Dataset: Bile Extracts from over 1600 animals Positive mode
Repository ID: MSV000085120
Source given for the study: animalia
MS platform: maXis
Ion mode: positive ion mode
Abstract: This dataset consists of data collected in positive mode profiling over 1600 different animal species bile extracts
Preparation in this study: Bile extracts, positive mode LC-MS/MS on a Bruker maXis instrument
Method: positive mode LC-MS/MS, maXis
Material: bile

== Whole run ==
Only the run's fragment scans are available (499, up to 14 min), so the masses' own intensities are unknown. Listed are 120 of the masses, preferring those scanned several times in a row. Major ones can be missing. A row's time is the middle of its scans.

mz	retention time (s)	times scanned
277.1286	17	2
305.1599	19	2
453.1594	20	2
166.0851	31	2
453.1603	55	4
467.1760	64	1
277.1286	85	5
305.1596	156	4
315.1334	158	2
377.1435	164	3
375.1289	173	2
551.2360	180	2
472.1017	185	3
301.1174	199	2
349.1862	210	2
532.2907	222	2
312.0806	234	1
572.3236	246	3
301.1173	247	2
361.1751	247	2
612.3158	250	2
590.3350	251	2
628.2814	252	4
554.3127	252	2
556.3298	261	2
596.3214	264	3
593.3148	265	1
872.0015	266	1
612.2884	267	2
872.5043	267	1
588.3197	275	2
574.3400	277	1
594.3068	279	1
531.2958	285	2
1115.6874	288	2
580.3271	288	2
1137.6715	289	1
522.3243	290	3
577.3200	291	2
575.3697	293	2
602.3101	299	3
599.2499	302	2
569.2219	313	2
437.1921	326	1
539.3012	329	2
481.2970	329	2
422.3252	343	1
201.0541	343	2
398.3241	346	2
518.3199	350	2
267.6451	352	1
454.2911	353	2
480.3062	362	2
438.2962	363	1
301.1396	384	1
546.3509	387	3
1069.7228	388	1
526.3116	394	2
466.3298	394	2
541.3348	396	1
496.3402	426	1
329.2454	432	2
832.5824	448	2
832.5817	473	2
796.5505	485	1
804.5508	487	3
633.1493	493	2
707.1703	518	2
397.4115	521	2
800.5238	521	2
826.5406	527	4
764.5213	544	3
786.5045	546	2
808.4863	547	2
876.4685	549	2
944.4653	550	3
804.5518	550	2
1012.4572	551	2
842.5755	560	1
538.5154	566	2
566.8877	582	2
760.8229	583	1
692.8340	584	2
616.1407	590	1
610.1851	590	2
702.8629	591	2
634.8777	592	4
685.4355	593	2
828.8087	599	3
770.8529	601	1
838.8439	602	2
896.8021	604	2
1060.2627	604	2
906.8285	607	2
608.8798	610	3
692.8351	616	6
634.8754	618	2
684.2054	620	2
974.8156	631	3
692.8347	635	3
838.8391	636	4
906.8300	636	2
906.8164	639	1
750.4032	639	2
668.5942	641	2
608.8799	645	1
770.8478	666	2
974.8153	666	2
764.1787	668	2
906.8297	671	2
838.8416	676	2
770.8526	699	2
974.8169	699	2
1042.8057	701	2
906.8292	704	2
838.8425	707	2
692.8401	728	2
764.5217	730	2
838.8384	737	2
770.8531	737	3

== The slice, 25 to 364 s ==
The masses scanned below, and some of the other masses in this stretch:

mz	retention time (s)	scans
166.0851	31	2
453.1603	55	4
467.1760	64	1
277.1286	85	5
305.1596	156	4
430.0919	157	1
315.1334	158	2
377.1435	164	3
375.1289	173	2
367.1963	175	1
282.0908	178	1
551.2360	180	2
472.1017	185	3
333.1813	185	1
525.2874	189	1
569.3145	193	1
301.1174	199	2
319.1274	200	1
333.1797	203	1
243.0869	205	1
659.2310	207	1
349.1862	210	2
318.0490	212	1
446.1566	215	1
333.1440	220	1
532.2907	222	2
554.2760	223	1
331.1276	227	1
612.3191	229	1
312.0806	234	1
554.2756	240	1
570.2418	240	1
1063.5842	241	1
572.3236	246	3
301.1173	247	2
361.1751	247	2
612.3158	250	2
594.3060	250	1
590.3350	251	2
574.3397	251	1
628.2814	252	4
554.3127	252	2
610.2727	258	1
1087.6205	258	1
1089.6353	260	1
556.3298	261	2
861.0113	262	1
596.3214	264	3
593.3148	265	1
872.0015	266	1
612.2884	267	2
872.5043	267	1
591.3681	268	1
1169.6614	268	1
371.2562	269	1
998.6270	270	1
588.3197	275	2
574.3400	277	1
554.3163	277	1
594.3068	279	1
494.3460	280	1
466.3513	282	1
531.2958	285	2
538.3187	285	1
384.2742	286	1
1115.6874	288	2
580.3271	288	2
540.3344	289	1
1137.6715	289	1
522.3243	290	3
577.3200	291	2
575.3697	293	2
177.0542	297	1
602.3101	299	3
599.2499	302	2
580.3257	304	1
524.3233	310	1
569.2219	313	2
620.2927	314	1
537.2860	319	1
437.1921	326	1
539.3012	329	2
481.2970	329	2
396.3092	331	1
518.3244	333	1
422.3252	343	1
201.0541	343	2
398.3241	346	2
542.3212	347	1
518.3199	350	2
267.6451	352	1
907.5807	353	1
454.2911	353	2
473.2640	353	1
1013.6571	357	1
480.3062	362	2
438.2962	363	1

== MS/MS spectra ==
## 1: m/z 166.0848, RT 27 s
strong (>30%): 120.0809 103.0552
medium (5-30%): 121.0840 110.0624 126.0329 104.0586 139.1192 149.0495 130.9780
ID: Likely formula C9H11NO2 ([M+H]+, ion C9H12NO2+). This scan alone may not settle the call.
Peak formulas, by exact mass:
m/z 103.0552 C8H7+ loss of CH5NO2
m/z 120.0809 C8H10N+ loss of CH2O2
Ranked candidates for C9H11NO2 [M+H]+:
Phenylalanine, NC(Cc1ccccc1)C(=O)O (26%)
Atrolactamide, CC(O)(C(N)=O)c1ccccc1 (3%)
none of these (71%)

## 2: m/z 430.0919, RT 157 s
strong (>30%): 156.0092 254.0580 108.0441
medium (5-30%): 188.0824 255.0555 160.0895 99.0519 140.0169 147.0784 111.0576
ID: [M+H]+ of C16H19N3O9S, probably Cc1cc(N(C2OC(C(=O)O)C(O)C(O)C2O)S(=O)(=O)c2ccc(N)cc2)no1.
Peak formulas, by exact mass:
m/z 108.0441 C6H6NO+
m/z 140.0169 C6H6NOS+
m/z 160.0895 C6H14N3S+
m/z 188.0824 C10H10N3O+
m/z 254.0580 C10H12N3O3S+ (*N(c1cc(C)on1)S(=O)(=O)c1ccc(N)cc1)
Ranked candidates for C16H19N3O9S [M+H]+:
Cc1cc(N(C2OC(C(=O)O)C(O)C(O)C2O)S(=O)(=O)c2ccc(N)cc2)no1 (70%)
Cc1cc(N(C(=O)C2OC(O)C(O)C(O)C2O)S(=O)(=O)c2ccc(N)cc2)no1 (4%)
none of these (26%)

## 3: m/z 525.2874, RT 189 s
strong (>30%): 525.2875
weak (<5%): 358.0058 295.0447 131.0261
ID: Best ion formula, uncertain: C22H46NaO12+. Another ion of the same compound would help confirm this.

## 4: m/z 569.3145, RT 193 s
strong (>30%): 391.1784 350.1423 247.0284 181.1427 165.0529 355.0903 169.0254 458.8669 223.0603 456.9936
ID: [M+Na]+ of C24H50O13, probably dodecaethylene glycol, OCCOCCOCCOCCOCCOCCOCCOCCOCCOCCOCCOCCO. Another ion of the same compound would help confirm this.
Peak formulas, by exact mass:
m/z 223.0603 C11H11O5+
m/z 391.1784 C14H31O12+

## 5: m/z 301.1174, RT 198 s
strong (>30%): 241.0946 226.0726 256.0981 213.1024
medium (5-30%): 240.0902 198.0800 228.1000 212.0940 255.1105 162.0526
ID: Likely formula C16H16N2O4 ([M+H]+, ion C16H17N2O4+).
Peak formulas, by exact mass:
m/z 213.1024 C13H13N2O+ loss of C3H4O3
m/z 228.1000 C14H14NO2+ loss of C2H3NO2
m/z 241.0946 C14H13N2O2+ loss of C2H4O2
m/z 255.1105 C15H15N2O2+ loss of CH2O2
m/z 256.0981 C15H14NO3+ loss of CH3NO

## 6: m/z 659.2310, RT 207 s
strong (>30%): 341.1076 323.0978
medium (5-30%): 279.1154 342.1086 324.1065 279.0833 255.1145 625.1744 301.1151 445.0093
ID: Best ion formula, uncertain: C32H36N4NaO10+.

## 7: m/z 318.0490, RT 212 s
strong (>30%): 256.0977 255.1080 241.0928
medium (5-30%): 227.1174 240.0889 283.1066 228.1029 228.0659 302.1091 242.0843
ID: Best ion formula, uncertain: C12H13N3NaO4S+. Another ion of the same compound would help confirm this. Some main peaks are unassigned, so the spectrum may be mixed.

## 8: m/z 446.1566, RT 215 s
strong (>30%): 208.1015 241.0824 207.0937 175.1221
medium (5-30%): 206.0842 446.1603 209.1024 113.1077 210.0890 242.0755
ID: Best ion formula, uncertain: C24H25NNaO6+. Another ion of the same compound would help confirm this. Some main peaks are unassigned, so the spectrum may be mixed.

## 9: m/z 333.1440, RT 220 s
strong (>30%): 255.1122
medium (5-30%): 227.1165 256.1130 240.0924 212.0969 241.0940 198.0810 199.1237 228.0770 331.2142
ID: Likely formula C17H20N2O5 ([M+H]+, ion C17H21N2O5+).
Peak formulas, by exact mass:
m/z 199.1237 C13H15N2+
m/z 227.1165 C14H15N2O+
m/z 255.1122 C15H15N2O2+ loss of C2H6O3

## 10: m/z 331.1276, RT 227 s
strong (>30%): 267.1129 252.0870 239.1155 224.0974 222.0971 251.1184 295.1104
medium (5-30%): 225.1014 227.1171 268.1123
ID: Best ion formula, uncertain: C17H19N2O5+.
Peak formulas, by exact mass:
m/z 225.1014 C14H13N2O+
m/z 227.1171 C14H15N2O+
m/z 251.1184 C16H15N2O+ loss of CH4O4
m/z 252.0870 C12H14NO5+ loss of C5H5N
m/z 267.1129 C16H15N2O2+ loss of CH2O2 + H2O

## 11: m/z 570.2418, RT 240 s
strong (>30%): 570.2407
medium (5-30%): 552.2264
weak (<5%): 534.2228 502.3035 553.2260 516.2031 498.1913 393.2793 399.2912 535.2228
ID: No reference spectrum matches. No confident formula. Mass differences fit 2 H2O to 534.2228.

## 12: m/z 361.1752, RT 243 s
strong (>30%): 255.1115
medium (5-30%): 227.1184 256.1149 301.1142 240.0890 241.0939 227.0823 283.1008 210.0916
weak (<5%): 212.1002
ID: Likely formula C19H24N2O5 ([M+H]+, ion C19H25N2O5+). This scan alone may not settle the call.
Peak formulas, by exact mass:
m/z 210.0916 C14H12NO+
m/z 227.0823 C13H11N2O2+
m/z 227.1184 C14H15N2O+
m/z 255.1115 C15H15N2O2+

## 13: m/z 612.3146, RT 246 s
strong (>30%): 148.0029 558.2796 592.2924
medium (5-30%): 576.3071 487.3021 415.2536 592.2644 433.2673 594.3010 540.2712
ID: Best ion formula, uncertain: C29H51NNaO9S+. Another ion of the same compound would help confirm this.
Peak formulas, by exact mass:
m/z 594.3010 C29H49NNaO8S+ loss of H2O

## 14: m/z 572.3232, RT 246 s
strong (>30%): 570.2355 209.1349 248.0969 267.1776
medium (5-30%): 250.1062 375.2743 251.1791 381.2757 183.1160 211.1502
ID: The ion is C29H50NO8S+. This scan alone may not settle the call.
Peak formulas, by exact mass:
m/z 183.1160 C14H15+
m/z 209.1349 C13H21S+
m/z 211.1502 C13H23S+
m/z 248.0969 C10H18NO4S+
m/z 250.1062 C13H16NO4+
m/z 251.1791 C19H23+
m/z 381.2757 C26H37O2+

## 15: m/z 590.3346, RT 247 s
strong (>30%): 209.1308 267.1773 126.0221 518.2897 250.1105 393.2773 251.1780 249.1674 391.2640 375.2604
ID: Likely formula C29H51NO9S ([M+H]+, ion C29H52NO9S+). This scan alone may not settle the call.
Peak formulas, by exact mass:
m/z 126.0221 C2H8NO3S+
m/z 209.1308 C16H17+
m/z 250.1105 C10H20NO4S+
m/z 251.1780 C19H23+
m/z 393.2773 C27H37O2+

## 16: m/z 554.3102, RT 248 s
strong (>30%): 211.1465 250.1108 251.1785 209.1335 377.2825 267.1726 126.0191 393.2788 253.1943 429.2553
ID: Best ion formula, uncertain: C29H48NO7S+. This scan alone may not settle the call.
Peak formulas, by exact mass:
m/z 126.0191 C5H4NO3+
m/z 211.1465 C16H19+
m/z 250.1108 C10H20NO4S+
m/z 251.1785 C19H23+
m/z 253.1943 C19H25+
m/z 267.1726 C19H23O+
m/z 377.2825 C27H37O+

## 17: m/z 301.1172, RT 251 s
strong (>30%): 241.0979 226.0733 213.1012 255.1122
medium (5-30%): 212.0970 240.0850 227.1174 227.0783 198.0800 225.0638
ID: Likely formula C16H16N2O4 ([M+H]+, ion C16H17N2O4+).
Peak formulas, by exact mass:
m/z 213.1012 C13H13N2O+ loss of C3H4O3
m/z 225.0638 C13H9N2O2+ loss of C3H8O2
m/z 227.1174 C14H15N2O+ loss of C2H2O3
m/z 241.0979 C14H13N2O2+ loss of C2H4O2
m/z 255.1122 C15H15N2O2+ loss of CH2O2

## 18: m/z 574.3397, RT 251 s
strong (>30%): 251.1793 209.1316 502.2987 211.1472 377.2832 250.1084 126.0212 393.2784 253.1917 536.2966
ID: Likely formula C29H51NO8S ([M+H]+, ion C29H52NO8S+).
Peak formulas, by exact mass:
m/z 126.0212 C2H8NO3S+
m/z 209.1316 C16H17+
m/z 211.1472 C16H19+
m/z 251.1793 C19H23+
m/z 502.2987 C29H44NO4S+

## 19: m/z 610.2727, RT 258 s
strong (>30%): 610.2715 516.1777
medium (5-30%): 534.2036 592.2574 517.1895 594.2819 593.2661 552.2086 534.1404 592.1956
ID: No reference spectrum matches. No confident formula.

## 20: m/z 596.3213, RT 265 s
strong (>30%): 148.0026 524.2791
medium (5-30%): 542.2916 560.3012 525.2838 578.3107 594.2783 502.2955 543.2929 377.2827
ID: C29H51NO8S, [M+Na]+: CC(CCC(O)C(C)C(=O)NCCS(=O)(=O)O)C1CCC2C3C(O)CC4CC(O)CCC4(C)C3CC(O)C12C or an isomer (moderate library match).
Peak formulas, by exact mass:
m/z 578.3107 C29H49NNaO7S+ loss of H2O

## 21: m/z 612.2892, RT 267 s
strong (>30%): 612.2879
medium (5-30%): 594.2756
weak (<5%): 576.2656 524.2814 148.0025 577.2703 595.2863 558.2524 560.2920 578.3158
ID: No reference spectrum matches. Formula candidates: C35H42F3NO3P+, score 0.54; C30H48NO8P2+, score 0.39. Top candidate: [M+H]+ of C35H41F3NO3P. Mass differences fit H2O to 594.2756, 2 H2O to 576.2656.

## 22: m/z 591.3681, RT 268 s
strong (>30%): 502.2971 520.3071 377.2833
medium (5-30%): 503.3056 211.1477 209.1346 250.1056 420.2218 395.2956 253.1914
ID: Comes out with scan 20, and together they fit one molecule, C29H51NO8S, as [M+Na]+ there and [M+NH4]+ here. [M+NH4]+ of C29H51NO8S; a weak lead is CC(CCC(O)C(C)C(=O)NCCS(=O)(=O)O)C1CCC2C3C(O)CC4CC(O)CCC4(C)C3CC(O)C12C or something close to it.
Peak formulas, by exact mass:
m/z 209.1346 C13H21S+
m/z 211.1477 C16H19+
m/z 250.1056 C13H16NO4+
m/z 253.1914 C14H25N2O2+
m/z 502.2971 C29H44NO4S+
m/z 520.3071 C29H46NO5S+

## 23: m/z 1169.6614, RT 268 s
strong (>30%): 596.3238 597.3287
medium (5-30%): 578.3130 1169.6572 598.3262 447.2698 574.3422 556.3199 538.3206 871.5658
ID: Elutes with scan 20, and the two masses fit one molecule, C29H51NO8S, as [M+Na]+ there and [2M+Na]+ here. So this ion is probably C58H102N2NaO16S2+.

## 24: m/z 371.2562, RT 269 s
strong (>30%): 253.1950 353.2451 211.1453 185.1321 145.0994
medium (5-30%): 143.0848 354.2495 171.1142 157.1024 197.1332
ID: Likely formula C24H38O5 ([M+H-2H2O]+, ion C24H35O3+).
Peak formulas, by exact mass:
m/z 143.0848 C11H11+
m/z 145.0994 C11H13+
m/z 157.1024 C12H13+
m/z 185.1321 C14H17+
m/z 197.1332 C15H17+
m/z 253.1950 C19H25+
m/z 353.2451 C24H33O2+ loss of H2O
Ranked candidates for C24H38O5 [M+H-2H2O]+:
CC(C=CC(=O)O)C1CCC2C3C(O)CC4CC(O)CCC4(C)C3CC(O)C12C (22%)
CC1CCC(=O)OC2CC3C4C(O)CC5CC(O)CCC5(C)C4CC(O)C3(C)C12 (4%)
none of these (74%)

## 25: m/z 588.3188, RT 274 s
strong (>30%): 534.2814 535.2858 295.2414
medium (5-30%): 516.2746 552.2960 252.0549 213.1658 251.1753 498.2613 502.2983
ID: Best ion formula, uncertain: C29H50NO9S+. Class: Steroids and steroid derivatives.
Peak formulas, by exact mass:
m/z 213.1658 C13H25S+
m/z 252.0549 C8H14NO6S+
m/z 295.2414 C22H31+
m/z 516.2746 C29H42NO5S+
m/z 552.2960 C29H46NO7S+ loss of 2 H2O

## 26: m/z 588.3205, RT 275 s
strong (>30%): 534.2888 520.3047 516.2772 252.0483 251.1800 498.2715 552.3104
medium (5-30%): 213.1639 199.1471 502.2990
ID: Best ion formula, uncertain: C29H50NO9S+.
Peak formulas, by exact mass:
m/z 199.1471 C15H19+
m/z 213.1639 C16H21+
m/z 516.2772 C29H42NO5S+
m/z 534.2888 C29H44NO6S+ loss of 3 H2O
m/z 552.3104 C29H46NO9+

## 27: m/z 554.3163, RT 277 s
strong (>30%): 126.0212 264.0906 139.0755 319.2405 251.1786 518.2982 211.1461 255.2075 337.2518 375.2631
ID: Best ion formula, uncertain: C29H48NO7S+. This scan alone may not settle the call.
Peak formulas, by exact mass:
m/z 126.0212 C2H8NO3S+
m/z 139.0755 C8H11O2+
m/z 211.1461 C16H19+
m/z 251.1786 C19H23+
m/z 264.0906 C10H18NO5S+
m/z 337.2518 C24H33O+

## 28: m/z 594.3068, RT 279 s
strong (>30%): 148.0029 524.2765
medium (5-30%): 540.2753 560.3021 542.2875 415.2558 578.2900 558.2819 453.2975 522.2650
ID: Best ion formula, uncertain: C29H49NNaO8S+.

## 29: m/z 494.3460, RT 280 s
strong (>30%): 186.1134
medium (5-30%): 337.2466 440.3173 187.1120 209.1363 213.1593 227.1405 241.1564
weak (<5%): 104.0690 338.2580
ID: [M+H]+ of C28H47NO6; a weak lead is CCOC(=O)CNC(=O)CCC(C)C1CCC2C3C(O)CC4CC(O)CCC4(C)C3CC(O)C12C or something close to it. Class: Steroids and steroid derivatives. This scan alone may not settle the call.
Peak formulas, by exact mass:
m/z 104.0690 C4H10NO2+
m/z 186.1134 C9H16NO3+
m/z 187.1120 C13H15O+
m/z 209.1363 C9H21O5+
m/z 227.1405 C16H19O+
m/z 241.1564 C17H21O+
m/z 440.3173 C28H42NO3+ loss of 3 H2O
Ranked candidates for C28H47NO6 [M+H]+:
CCOC(=O)CNC(=O)CCC(C)C1CCC2C3C(O)CC4CC(O)CCC4(C)C3CC(O)C12C (28%)
none of these (72%)

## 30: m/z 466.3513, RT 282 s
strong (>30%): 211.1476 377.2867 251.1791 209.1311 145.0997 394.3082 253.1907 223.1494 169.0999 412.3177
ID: Best ion formula, uncertain: C27H48NO5+.
Peak formulas, by exact mass:
m/z 145.0997 C11H13+
m/z 169.0999 C13H13+
m/z 209.1311 C16H17+
m/z 211.1476 C16H19+
m/z 223.1494 C17H19+
m/z 251.1791 C19H23+
m/z 377.2867 C27H37O+
m/z 394.3082 C27H40NO+

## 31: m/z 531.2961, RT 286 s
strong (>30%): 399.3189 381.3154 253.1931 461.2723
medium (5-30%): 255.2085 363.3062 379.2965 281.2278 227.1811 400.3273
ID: Best ion formula, uncertain: C27H47O8S+. Class: Steroids and steroid derivatives.
Peak formulas, by exact mass:
m/z 253.1931 C19H25+
m/z 255.2085 C19H27+
m/z 363.3062 C24H43S+
m/z 381.3154 C24H45OS+

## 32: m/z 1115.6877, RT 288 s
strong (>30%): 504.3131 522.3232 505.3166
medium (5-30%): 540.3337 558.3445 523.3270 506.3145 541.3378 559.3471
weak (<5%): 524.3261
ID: The ion is C58H103N2O14S2+.

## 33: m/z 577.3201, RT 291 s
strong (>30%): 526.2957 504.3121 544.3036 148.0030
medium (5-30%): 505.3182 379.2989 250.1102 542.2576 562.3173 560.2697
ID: Best ion formula, uncertain: C30H50NaO7S+. Another ion of the same compound would help confirm this.

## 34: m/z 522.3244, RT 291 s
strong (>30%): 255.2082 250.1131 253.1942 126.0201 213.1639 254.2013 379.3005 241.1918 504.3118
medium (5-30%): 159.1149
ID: Likely formula C29H51NO7S ([M+H-2H2O]+, ion C29H48NO5S+).
Peak formulas, by exact mass:
m/z 213.1639 C16H21+
m/z 253.1942 C19H25+
m/z 255.2082 C19H27+
m/z 504.3118 C29H46NO4S+ loss of H2O
Ranked candidates for C29H51NO7S [M+H-2H2O]+:
CC(CCCC(C)C1C(O)CC2C3C(O)CC4CC(O)CCC4(C)C3CCC21C)C(=O)NCCS(=O)(=O)O (in silico) (17%)
CC(CCCC(C)C1CCC2C3C(O)CC4CC(O)CCC4(C)C3CC(O)C12C)C(=O)NCCS(=O)(=O)O (4%)
CC(CCCC(C)C1CCC2C3C(O)CC4CC(O)CC(O)C4(C)C3CCC12C)C(=O)NCCS(=O)(=O)O (3%)
none of these (76%)

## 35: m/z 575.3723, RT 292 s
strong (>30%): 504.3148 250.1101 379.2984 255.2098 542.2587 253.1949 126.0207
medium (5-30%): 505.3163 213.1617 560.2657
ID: Comes out with scan 34, and together they fit one molecule, C29H51NO7S, as [M+H-2H2O]+ there and [M+NH4]+ here. [M+NH4]+ of C29H51NO7S; a weak lead is CC(CCCC(C)C1CCC2C3C(O)CC4CC(O)CCC4(C)C3CC(O)C12C)C(=O)NCCS(=O)(=O)O or something close to it. Class: Steroids and steroid derivatives.
Peak formulas, by exact mass:
m/z 126.0207 C2H8NO3S+
m/z 213.1617 C16H21+
m/z 250.1101 C10H20NO4S+
m/z 253.1949 C19H25+
m/z 255.2098 C19H27+
m/z 504.3148 C29H46NO4S+
Ranked candidates for C29H51NO7S [M+NH4]+:
CC(CCCC(C)C1CCC2C3C(O)CC4CC(O)CCC4(C)C3CC(O)C12C)C(=O)NCCS(=O)(=O)O (15%)
CC(CCCC(C)C1C(O)CC2C3C(O)CC4CC(O)CCC4(C)C3CCC21C)C(=O)NCCS(=O)(=O)O (in silico) (5%)
none of these (80%)

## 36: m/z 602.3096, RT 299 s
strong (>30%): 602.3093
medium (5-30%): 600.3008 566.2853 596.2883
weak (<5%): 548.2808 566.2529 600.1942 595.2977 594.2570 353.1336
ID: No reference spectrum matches. No confident formula. Mass differences fit 2 H2O to 566.2853, 3 H2O to 548.2808.

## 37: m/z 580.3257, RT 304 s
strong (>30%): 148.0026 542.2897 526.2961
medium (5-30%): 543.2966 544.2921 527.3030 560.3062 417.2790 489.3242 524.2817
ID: [M+Na]+ of C29H51NO7S; a weak lead is CC(CCCC(C)C1CCC2C3C(O)CC4CC(O)CCC4(C)C3CC(O)C12C)C(=O)NCCS(=O)(=O)O or something close to it.
Ranked candidates for C29H51NO7S [M+Na]+:
CC(CCCC(C)C1CCC2C3C(O)CC4CC(O)CCC4(C)C3CC(O)C12C)C(=O)NCCS(=O)(=O)O (10%)
CC(CCC(O)C(C)C(=O)NCCS(=O)(=O)O)C1CCC2C3C(O)CC4CC(O)CCC4(C)C3CCC12C (in silico) (5%)
none of these (85%)

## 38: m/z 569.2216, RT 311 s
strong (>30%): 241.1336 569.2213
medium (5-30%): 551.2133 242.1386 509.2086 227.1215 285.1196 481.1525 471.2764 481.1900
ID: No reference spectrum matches. Formula candidates: C28H33N4O9+, score 0.22. Mass differences fit H2O to 551.2133.

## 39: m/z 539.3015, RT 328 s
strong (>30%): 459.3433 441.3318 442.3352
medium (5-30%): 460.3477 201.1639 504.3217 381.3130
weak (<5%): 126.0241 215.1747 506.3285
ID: Likely formula C27H48O7S ([M+Na]+, ion C27H48NaO7S+).
Peak formulas, by exact mass:
m/z 201.1639 C15H21+
m/z 441.3318 C27H46NaO3+ loss of H2O4S
m/z 459.3433 C27H48NaO4+ loss of SO3

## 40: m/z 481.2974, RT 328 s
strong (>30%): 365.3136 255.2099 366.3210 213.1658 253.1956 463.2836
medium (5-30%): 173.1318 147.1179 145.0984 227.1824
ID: Likely formula C27H48O7S ([M+H-2H2O]+, ion C27H45O5S+).
Peak formulas, by exact mass:
m/z 147.1179 C11H15+
m/z 173.1318 C13H17+
m/z 213.1658 C13H25S+
m/z 227.1824 C14H27S+
m/z 255.2099 C19H27+
m/z 463.2836 C27H43O4S+ loss of H2O

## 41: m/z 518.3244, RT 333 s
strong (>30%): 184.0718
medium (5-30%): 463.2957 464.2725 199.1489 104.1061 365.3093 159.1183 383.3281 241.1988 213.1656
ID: Tentatively the lipid LPC 18:3 (C26H48NO7P, [M+H]+).
Peak formulas, by exact mass:
m/z 104.1061 C5H14NO+
m/z 184.0718 C5H15NO4P+
m/z 199.1489 C15H19+
m/z 464.2725 C22H43NO7P+ loss of C4H6

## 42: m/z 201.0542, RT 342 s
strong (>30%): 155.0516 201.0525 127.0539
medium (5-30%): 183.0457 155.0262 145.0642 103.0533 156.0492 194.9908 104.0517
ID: Best ion formula, uncertain: C12H9O3+. This spectrum alone may not be enough to confirm it.

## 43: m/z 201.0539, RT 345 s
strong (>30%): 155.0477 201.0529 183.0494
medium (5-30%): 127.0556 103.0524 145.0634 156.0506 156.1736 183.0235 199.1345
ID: Best ion formula, uncertain: C12H9O3+. This spectrum alone may not be enough to confirm it.
Peak formulas, by exact mass:
m/z 145.0634 C10H9O+ loss of C2O2
m/z 155.0477 C11H7O+ loss of CH2O2
m/z 201.0529 C12H9O3+ (precursor)

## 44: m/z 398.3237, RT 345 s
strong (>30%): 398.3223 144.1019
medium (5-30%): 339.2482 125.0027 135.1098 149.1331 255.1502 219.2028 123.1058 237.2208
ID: Best ion formula, uncertain: C23H44NO4+.

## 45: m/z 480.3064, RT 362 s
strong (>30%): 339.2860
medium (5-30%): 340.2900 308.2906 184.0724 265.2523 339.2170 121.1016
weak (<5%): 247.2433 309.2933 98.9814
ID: The ion is C23H47NO7P+. Class: Glycerophospholipids. This scan alone may not settle the call.
Peak formulas, by exact mass:
m/z 121.1016 C9H13+
m/z 184.0724 C5H15NO4P+
m/z 247.2433 C18H31+
m/z 265.2523 C18H33O+
m/z 339.2860 C21H39O3+

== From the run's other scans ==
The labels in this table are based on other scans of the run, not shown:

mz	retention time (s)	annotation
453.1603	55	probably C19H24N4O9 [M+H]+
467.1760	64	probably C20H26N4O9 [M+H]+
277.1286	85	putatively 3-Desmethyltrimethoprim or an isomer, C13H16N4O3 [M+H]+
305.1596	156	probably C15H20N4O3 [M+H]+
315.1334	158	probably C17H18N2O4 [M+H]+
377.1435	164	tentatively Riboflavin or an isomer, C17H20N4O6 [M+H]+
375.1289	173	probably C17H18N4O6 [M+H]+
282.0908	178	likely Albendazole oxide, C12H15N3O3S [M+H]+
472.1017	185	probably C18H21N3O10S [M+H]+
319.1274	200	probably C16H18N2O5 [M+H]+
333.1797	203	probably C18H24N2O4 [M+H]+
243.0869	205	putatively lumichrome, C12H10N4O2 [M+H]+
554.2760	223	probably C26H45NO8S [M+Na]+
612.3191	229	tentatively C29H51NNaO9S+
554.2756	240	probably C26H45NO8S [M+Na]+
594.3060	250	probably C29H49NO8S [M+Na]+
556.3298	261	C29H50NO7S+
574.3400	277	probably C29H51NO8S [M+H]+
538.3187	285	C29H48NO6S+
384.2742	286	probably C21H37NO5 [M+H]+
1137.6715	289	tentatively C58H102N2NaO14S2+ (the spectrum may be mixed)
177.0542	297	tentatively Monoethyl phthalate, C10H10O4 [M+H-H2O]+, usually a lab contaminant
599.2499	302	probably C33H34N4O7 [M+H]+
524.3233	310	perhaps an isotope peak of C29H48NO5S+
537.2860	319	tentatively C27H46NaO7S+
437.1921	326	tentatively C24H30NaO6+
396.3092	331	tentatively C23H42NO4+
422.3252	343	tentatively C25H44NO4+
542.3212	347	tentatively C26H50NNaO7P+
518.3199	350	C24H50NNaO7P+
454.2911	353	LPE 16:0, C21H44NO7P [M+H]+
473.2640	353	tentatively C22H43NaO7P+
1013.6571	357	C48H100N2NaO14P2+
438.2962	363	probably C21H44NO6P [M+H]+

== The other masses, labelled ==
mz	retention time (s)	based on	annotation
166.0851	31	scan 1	probably C9H11NO2 [M+H]+
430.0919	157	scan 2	likely Cc1cc(N(C2OC(C(=O)O)C(O)C(O)C2O)S(=O)(=O)c2ccc(N)cc2)no1, C16H19N3O9S [M+H]+
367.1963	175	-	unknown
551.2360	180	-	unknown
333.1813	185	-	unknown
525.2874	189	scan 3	tentatively C22H46NaO12+
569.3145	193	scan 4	likely dodecaethylene glycol, C24H50O13 [M+Na]+, usually a lab contaminant
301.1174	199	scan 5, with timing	probably [M+H-H2O]+ of the molecule that gives 319.1274 (C16H18N2O5)
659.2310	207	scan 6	tentatively C32H36N4NaO10+
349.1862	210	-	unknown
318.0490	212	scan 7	tentatively C12H13N3NaO4S+ (the spectrum may be mixed)
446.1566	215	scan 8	tentatively C24H25NNaO6+ (the spectrum may be mixed)
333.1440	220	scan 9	probably C17H20N2O5 [M+H]+
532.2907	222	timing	probably [M+H]+ of the molecule that gives 554.2760 (C26H45NO8S)
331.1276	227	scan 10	tentatively C17H19N2O5+
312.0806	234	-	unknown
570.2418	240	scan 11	unknown
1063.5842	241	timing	probably [2M+H]+ of the molecule that gives 554.2756 (C26H45NO8S)
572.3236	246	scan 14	probably C29H50NO8S+
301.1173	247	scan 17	probably C16H16N2O4 [M+H]+
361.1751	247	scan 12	probably C19H24N2O5 [M+H]+
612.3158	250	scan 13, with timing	probably [M+Na]+ of the molecule that gives 590.3350 (C29H51NO9S)
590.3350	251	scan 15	probably C29H51NO9S [M+H]+
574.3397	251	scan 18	probably C29H51NO8S [M+H]+
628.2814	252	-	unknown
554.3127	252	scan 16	tentatively C29H48NO7S+
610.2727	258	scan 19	unknown
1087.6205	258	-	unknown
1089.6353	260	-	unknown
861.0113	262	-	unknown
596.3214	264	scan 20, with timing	probably [M+Na]+ of the molecule that gives 591.3681 (C29H51NO8S)
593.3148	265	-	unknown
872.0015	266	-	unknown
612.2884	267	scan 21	unknown
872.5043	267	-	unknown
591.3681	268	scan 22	tentatively CC(CCC(O)C(C)C(=O)NCCS(=O)(=O)O)C1CCC2C3C(O)CC4CC(O)CCC4(C)C3CC(O)C12C or an isomer, C29H51NO8S [M+NH4]+
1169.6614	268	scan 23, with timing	probably [2M+Na]+ of the molecule that gives 591.3681 (C29H51NO8S)
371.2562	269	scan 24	probably C24H38O5 [M+H-2H2O]+
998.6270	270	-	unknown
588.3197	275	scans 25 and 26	tentatively C29H50NO9S+
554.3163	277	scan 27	tentatively C29H48NO7S+
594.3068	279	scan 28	tentatively C29H49NNaO8S+
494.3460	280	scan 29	tentatively CCOC(=O)CNC(=O)CCC(C)C1CCC2C3C(O)CC4CC(O)CCC4(C)C3CC(O)C12C or an isomer, C28H47NO6 [M+H]+
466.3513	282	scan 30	tentatively C27H48NO5+
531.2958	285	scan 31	tentatively C27H47O8S+
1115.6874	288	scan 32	probably C58H103N2O14S2+
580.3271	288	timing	probably [M+Na]+ of the molecule that gives 575.3697 (C29H51NO7S)
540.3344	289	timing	probably [M+H-H2O]+ of the molecule that gives 575.3697 (C29H51NO7S)
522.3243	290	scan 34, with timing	probably [M+H-2H2O]+ of the molecule that gives 575.3697 (C29H51NO7S)
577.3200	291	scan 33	tentatively C30H50NaO7S+
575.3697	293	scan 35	tentatively CC(CCCC(C)C1CCC2C3C(O)CC4CC(O)CCC4(C)C3CC(O)C12C)C(=O)NCCS(=O)(=O)O or an isomer, C29H51NO7S [M+NH4]+
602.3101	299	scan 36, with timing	probably [M+2Na-H]+ of the molecule that gives 580.3257 (C29H51NO7S)
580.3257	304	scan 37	tentatively CC(CCCC(C)C1CCC2C3C(O)CC4CC(O)CCC4(C)C3CC(O)C12C)C(=O)NCCS(=O)(=O)O or an isomer, C29H51NO7S [M+Na]+
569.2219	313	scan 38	unknown
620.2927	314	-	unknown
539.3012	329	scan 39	probably C27H48O7S [M+Na]+
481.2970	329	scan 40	probably C27H48O7S [M+H-2H2O]+
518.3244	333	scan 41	tentatively LPC 18:3, C26H48NO7P [M+H]+
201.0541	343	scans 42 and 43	tentatively C12H9O3+
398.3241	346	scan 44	tentatively C23H44NO4+
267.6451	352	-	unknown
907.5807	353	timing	probably [2M+H]+ of the molecule that gives 454.2911 (LPE 16:0)
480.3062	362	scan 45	probably C23H47NO7P+

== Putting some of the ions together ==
- At 200 s, 2 masses probably come from one molecule, C16H18N2O5: 319.1274 [M+H]+ and 301.1174 [M+H-H2O]+.
- At 223 s, 2 masses probably come from one molecule, C26H45NO8S: 554.2760 [M+Na]+ and 532.2907 [M+H]+.
- At 240 s, 2 masses probably come from one molecule, C26H45NO8S: 554.2756 [M+Na]+ and 1063.5842 [2M+H]+.
- At 251 s, 2 masses probably come from one molecule, C29H51NO9S: 590.3350 [M+H]+ and 612.3158 [M+Na]+.
- At 268 s, 3 masses probably come from one molecule, tentatively CC(CCC(O)C(C)C(=O)NCCS(=O)(=O)O)C1CCC2C3C(O)CC4CC(O)CCC4(C)C3CC(O)C12C or an isomer (C29H51NO8S): 591.3681 [M+NH4]+, 596.3214 [M+Na]+ and 1169.6614 [2M+Na]+.
- At 293 s, 4 masses probably come from one molecule, tentatively CC(CCCC(C)C1CCC2C3C(O)CC4CC(O)CCC4(C)C3CC(O)C12C)C(=O)NCCS(=O)(=O)O or an isomer (C29H51NO7S): 575.3697 [M+NH4]+, 580.3271 [M+Na]+, 540.3344 [M+H-H2O]+ and 522.3243 [M+H-2H2O]+.
- At 304 s, 2 masses probably come from one molecule, tentatively CC(CCCC(C)C1CCC2C3C(O)CC4CC(O)CCC4(C)C3CC(O)C12C)C(=O)NCCS(=O)(=O)O or an isomer (C29H51NO7S): 580.3257 [M+Na]+ and 602.3101 [M+2Na-H]+.
- At 353 s, 2 masses probably come from one molecule, LPE 16:0 (C21H44NO7P): 454.2911 [M+H]+ and 907.5807 [2M+H]+.